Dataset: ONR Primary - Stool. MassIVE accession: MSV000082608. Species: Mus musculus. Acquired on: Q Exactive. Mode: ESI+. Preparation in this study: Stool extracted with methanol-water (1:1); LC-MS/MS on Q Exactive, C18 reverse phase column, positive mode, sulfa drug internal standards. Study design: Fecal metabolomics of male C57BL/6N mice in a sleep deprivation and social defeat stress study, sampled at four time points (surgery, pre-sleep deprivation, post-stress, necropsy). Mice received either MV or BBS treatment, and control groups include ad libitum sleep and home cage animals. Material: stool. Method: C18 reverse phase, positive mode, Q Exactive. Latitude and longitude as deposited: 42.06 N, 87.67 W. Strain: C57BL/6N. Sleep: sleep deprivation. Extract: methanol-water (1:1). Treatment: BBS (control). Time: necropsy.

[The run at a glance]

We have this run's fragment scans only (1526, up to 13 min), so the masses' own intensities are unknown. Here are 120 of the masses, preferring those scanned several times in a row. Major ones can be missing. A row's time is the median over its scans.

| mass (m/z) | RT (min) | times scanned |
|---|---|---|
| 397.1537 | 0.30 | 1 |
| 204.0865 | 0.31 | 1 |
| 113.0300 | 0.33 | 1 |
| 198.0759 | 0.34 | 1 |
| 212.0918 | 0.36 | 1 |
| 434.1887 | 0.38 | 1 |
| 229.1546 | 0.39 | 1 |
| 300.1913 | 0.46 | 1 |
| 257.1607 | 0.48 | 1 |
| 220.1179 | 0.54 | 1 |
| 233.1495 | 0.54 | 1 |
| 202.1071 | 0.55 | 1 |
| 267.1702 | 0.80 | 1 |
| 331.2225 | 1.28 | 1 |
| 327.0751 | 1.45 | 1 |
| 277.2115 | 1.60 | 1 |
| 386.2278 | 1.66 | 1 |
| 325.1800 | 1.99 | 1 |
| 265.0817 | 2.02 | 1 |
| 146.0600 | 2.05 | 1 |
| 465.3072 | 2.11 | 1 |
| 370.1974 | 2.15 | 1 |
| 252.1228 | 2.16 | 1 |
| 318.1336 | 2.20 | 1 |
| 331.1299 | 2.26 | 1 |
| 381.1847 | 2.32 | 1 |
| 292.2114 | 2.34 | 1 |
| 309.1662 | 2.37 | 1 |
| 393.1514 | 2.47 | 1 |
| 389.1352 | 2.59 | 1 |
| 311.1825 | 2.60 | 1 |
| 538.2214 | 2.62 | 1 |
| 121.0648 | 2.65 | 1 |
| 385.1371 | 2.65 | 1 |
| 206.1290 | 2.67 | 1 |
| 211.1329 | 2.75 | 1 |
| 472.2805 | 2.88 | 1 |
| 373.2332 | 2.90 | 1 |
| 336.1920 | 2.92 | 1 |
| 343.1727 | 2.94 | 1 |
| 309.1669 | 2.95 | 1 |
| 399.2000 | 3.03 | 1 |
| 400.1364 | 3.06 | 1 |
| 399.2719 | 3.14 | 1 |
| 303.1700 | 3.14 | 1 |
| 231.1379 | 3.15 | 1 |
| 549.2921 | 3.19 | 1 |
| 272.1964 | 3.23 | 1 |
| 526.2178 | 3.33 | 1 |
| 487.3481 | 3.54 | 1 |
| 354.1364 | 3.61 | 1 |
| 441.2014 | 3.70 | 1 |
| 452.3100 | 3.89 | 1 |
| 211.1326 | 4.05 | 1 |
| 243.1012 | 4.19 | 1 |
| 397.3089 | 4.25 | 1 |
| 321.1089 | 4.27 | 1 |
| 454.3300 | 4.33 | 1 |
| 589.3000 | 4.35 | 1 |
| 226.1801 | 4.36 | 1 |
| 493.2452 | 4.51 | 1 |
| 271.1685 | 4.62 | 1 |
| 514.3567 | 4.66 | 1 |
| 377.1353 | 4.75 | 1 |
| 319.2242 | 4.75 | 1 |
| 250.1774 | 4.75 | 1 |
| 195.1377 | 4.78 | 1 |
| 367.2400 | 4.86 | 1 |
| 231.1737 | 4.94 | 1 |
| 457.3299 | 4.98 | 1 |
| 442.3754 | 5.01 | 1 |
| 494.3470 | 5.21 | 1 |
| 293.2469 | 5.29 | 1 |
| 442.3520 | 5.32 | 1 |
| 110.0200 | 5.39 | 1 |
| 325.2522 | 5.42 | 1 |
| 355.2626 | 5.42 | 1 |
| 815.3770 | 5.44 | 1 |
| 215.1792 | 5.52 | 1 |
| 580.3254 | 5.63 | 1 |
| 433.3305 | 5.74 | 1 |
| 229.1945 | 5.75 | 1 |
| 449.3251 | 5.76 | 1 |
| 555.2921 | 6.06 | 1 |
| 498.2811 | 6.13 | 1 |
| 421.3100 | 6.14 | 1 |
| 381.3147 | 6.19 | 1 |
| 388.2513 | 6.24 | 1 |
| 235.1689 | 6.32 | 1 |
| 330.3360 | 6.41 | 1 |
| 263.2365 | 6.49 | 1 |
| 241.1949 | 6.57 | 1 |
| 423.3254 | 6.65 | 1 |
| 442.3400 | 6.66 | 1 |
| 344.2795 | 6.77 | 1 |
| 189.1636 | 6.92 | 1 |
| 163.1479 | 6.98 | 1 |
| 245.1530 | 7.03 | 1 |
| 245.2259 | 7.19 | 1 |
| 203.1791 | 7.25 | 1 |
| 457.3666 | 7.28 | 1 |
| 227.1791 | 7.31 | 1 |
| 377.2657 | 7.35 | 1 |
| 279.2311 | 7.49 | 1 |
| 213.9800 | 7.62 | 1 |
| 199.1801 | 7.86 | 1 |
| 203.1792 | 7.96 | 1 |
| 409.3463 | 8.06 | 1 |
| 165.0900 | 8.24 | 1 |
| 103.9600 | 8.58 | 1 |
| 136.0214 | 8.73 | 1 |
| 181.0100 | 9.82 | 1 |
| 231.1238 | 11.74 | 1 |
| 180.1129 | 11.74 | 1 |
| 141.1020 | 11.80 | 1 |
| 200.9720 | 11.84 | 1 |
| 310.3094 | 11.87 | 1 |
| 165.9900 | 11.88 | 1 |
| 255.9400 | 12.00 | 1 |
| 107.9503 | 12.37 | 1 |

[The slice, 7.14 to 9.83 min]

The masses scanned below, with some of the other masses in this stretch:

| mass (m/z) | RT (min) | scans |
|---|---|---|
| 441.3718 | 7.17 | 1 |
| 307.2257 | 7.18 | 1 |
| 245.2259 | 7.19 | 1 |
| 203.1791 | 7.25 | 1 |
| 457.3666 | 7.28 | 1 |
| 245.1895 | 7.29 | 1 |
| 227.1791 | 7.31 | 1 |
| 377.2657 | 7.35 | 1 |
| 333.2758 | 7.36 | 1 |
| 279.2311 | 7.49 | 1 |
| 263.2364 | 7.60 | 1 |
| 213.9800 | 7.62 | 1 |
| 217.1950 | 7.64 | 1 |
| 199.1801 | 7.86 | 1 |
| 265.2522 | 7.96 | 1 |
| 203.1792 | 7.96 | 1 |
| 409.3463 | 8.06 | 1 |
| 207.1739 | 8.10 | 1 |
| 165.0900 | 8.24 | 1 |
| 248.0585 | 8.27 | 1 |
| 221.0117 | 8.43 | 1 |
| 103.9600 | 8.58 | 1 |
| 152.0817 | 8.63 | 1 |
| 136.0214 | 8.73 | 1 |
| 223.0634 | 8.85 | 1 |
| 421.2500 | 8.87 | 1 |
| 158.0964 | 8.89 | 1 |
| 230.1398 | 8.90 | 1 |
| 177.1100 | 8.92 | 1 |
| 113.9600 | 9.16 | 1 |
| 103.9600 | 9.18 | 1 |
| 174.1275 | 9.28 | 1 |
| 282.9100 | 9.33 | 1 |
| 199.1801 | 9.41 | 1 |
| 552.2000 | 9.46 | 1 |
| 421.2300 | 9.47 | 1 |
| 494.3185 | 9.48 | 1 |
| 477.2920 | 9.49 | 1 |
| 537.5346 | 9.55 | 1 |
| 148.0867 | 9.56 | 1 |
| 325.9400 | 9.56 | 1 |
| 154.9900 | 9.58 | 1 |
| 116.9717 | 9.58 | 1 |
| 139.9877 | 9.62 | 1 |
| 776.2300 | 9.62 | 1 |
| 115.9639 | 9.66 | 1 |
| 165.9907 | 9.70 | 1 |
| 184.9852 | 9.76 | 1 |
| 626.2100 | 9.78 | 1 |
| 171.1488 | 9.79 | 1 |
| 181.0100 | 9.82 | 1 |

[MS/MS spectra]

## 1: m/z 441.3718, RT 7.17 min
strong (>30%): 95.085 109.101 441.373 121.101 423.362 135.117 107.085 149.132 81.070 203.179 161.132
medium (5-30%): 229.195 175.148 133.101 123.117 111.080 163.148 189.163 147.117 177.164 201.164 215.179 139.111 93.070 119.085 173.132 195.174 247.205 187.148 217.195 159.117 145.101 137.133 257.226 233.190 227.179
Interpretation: Ion formula C30H49O2+; adduct and structure open. Estimated probability 1.00. Likely class: Prenol lipids.
Fragment ions: 81.070 C6H9+; 93.070 C7H9+; 95.085 C7H11+; 107.085 C8H11+; 109.101 C8H13+; 111.080 C7H11O+; 119.085 C9H11+; 121.101 C9H13+; 123.117 C9H15+; 133.101 C10H13+; 135.117 C10H15+; 137.133 C10H17+; 139.111 C9H15O+; 145.101 C11H13+; 147.117 C11H15+; 149.132 C11H17+; 159.117 C12H15+; 161.132 C12H17+; 163.148 C12H19+; 173.132 C13H17+; 175.148 C13H19+; 177.164 C13H21+; 187.148 C14H19+; 189.163 C14H21+; 195.174 C13H23O+; 201.164 C15H21+; 203.179 C15H23+; 215.179 C16H23+; 217.195 C16H25+; 227.179 C17H23+; 229.195 C17H25+; 233.190 C16H25O+; 247.205 C17H27O+; 257.226 C19H29+; 423.362 C30H47O+; 441.373 C30H49O2+ (precursor)

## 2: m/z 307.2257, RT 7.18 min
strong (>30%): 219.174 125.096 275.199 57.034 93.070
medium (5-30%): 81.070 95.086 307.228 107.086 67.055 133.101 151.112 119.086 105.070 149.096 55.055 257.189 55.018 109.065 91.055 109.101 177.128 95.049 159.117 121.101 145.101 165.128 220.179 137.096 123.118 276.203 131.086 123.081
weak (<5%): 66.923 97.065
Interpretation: Ion formula C19H31O3+; adduct and structure open. Estimated probability 1.00.
Fragment ions: 55.018 C3H3O+; 55.055 C4H7+; 57.034 C3H5O+; 67.055 C5H7+; 81.070 C6H9+; 91.055 C7H7+; 93.070 C7H9+; 95.049 C6H7O+; 95.086 C7H11+; 97.065 C6H9O+; 105.070 C8H9+; 107.086 C8H11+; 109.065 C7H9O+; 109.101 C8H13+; 119.086 C9H11+; 121.101 C9H13+; 123.081 C8H11O+; 123.118 C9H15+; 125.096 C8H13O+; 131.086 C10H11+; 133.101 C10H13+; 137.096 C9H13O+; 145.101 C11H13+; 149.096 C10H13O+; 151.112 C10H15O+; 159.117 C12H15+; 165.128 C11H17O+; 177.128 C12H17O+; 219.174 C15H23O+; 257.189 C18H25O+; 275.199 C18H27O2+; 307.228 C19H31O3+ (precursor)

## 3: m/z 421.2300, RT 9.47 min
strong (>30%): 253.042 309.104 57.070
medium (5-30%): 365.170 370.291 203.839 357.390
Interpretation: Candidate ion formulas, none certain: C26H33N2OS+ 0.70. The first would be C26H32N2OS as [M+H]+. Under C26H33N2OS+: assigned product ions: 309.104 C18H17N2OS+, 253.042 C14H9N2OS+, 57.070 C4H9+. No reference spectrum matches.

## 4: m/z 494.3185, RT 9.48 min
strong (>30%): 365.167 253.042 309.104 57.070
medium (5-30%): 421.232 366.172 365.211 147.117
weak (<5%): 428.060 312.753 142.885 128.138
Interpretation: Fragments with one fitting formula: 147.117 C11H15+, 57.070 C4H9+. Formula: undetermined. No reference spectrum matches.

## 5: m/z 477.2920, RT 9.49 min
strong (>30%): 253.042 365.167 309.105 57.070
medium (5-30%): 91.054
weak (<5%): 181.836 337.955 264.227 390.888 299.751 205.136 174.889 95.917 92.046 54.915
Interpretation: Best ion formula, uncertain: C28H43FO3P+. Estimated probability 0.62.
Candidates for C28H42FO3P [M+H]+, with the chance of each: CC(C)(C)c1ccc(OP(=O)(F)Oc2ccc(C(C)(C)C)cc2C(C)(C)C)c(C(C)(C)C)c1, p=49%; not listed, p=51%
Fragment ions: 57.070 C4H9+; 91.054 C7H7+; 309.105 C16H19FO3P+; 365.167 C20H27FO3P+

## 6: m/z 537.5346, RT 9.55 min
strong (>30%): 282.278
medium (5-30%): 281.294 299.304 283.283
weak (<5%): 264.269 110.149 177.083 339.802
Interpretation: Tentatively N-[2-(hexadecanoylamino)ethyl]hexadecanamide, CCCCCCCCCCCCCCCC(=O)NCCNC(=O)CCCCCCCCCCCCCCC or a related isomer (C34H68N2O2, [M+H]+). Estimated probability 0.68. Likely class: Fatty Acyls.
Fragment ions: 281.294 C18H37N2+; 282.278 C18H36NO+; 299.304 C18H39N2O+

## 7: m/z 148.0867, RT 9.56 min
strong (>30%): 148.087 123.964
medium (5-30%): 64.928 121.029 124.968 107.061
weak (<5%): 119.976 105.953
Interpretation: Ion formula C8H10N3+; adduct and structure open. A better scan would help confirm this.

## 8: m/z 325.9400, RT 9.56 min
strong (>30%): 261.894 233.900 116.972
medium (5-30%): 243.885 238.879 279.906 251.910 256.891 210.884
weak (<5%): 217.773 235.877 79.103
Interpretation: Likely inorganic or metal-containing ion. Estimated probability 0.80.

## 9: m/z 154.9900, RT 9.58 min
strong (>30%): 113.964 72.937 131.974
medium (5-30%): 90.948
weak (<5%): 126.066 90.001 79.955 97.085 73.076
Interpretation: Likely inorganic or metal-containing ion. Estimated probability 0.80.

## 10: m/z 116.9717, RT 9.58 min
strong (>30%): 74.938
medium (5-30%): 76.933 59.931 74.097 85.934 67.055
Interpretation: Likely inorganic or metal-containing ion. Estimated probability 0.80.

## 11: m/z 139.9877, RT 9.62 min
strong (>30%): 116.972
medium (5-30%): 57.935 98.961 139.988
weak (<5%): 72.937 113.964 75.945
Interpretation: Likely inorganic or metal-containing ion. Estimated probability 0.80.

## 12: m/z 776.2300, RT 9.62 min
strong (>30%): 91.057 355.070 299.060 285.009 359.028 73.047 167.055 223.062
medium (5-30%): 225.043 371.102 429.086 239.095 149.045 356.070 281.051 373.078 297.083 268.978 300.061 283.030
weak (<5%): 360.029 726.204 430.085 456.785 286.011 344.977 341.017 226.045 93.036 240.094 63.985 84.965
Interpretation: Likely siloxane background ion. Estimated probability 0.95.

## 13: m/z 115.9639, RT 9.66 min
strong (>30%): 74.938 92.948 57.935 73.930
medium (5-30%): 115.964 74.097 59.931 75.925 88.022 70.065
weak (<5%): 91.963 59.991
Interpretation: Likely inorganic or metal-containing ion. Estimated probability 0.80.

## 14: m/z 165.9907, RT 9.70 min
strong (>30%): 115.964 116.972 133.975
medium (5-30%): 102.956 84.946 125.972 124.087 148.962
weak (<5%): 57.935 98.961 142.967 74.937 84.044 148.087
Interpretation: Likely inorganic or metal-containing ion. Estimated probability 0.80.

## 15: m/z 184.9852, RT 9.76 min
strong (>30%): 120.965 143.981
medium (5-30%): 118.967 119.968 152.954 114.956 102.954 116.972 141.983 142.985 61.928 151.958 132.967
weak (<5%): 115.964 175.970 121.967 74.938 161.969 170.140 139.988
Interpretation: Likely inorganic or metal-containing ion. Estimated probability 0.80.

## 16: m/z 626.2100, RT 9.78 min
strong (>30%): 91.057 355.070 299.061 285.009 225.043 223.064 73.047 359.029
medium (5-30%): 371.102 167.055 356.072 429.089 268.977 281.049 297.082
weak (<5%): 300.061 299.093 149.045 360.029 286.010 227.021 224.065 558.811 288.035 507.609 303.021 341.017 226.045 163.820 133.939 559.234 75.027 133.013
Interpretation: Likely siloxane background ion. Estimated probability 0.95.

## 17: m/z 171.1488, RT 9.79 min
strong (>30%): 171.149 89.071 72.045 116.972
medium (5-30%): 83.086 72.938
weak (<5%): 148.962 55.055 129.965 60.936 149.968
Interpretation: [M+H]+ of C9H18N2O; best candidate, uncertain: 3-Cyclohexyl-1,1-dimethylurea, CN(C)C(=O)NC1CCCCC1. Estimated probability 0.58.
Candidates for C9H18N2O [M+H]+, with the chance of each: 3-Cyclohexyl-1,1-dimethylurea, CN(C)C(=O)NC1CCCCC1, p=58%; not listed, p=42%
Fragment ions: 55.055 C4H7+; 72.045 C3H6NO+; 83.086 C6H11+; 89.071 C3H9N2O+; 171.149 C9H19N2O+ (precursor)

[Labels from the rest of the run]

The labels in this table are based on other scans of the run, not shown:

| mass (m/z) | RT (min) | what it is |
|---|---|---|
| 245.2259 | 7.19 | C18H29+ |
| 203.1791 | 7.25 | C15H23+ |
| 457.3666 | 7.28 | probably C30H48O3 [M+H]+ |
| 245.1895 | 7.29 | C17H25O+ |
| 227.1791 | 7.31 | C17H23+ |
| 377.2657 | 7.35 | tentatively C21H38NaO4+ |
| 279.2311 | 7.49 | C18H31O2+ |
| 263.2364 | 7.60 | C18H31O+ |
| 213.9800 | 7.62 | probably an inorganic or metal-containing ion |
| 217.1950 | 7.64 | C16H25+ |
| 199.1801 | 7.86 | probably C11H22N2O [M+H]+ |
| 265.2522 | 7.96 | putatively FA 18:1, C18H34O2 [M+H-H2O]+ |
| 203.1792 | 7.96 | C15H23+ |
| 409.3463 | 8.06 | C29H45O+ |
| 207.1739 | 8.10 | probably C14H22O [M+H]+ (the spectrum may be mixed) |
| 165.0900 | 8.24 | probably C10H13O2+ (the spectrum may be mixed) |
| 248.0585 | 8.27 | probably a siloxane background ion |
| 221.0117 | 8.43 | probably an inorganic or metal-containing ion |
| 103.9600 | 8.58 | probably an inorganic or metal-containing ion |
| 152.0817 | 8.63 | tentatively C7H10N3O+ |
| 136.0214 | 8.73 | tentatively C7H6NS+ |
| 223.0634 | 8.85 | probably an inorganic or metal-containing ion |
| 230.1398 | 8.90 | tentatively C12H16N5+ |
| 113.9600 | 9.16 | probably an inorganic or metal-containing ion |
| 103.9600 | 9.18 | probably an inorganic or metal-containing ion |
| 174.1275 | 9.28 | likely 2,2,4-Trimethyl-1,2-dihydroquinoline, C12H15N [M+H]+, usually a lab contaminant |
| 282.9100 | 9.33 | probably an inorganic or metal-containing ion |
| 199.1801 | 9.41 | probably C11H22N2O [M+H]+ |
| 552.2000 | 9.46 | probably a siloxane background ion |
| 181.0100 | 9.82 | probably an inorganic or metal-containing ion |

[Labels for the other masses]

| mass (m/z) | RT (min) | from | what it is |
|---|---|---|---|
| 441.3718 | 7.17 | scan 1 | C30H49O2+ |
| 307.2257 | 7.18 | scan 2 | C19H31O3+ |
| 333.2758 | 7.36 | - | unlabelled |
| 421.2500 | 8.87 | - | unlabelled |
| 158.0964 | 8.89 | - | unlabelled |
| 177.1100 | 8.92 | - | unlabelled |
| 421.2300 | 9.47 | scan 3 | unlabelled |
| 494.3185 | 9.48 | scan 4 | unlabelled |
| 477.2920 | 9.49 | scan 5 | tentatively C28H43FO3P+ |
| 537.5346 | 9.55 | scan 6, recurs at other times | tentatively N-[2-(hexadecanoylamino)ethyl]hexadecanamide or an isomer, C34H68N2O2 [M+H]+, usually a lab contaminant (perhaps background, or a peak's tail) |
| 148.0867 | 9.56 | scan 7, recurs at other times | probably C8H10N3+ (perhaps background, or a peak's tail) |
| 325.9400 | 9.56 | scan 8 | probably an inorganic or metal-containing ion |
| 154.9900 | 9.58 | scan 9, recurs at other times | probably an inorganic or metal-containing ion (perhaps background, or a peak's tail) |
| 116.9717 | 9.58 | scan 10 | probably an inorganic or metal-containing ion |
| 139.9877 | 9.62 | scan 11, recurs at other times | probably an inorganic or metal-containing ion (perhaps background, or a peak's tail) |
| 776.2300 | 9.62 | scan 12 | probably a siloxane background ion |
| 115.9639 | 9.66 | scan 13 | probably an inorganic or metal-containing ion |
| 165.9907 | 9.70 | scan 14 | probably an inorganic or metal-containing ion |
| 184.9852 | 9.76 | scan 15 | probably an inorganic or metal-containing ion |
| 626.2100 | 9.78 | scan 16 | probably a siloxane background ion |
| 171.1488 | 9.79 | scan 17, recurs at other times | tentatively 3-Cyclohexyl-1,1-dimethylurea, C9H18N2O [M+H]+ (perhaps background, or a peak's tail) |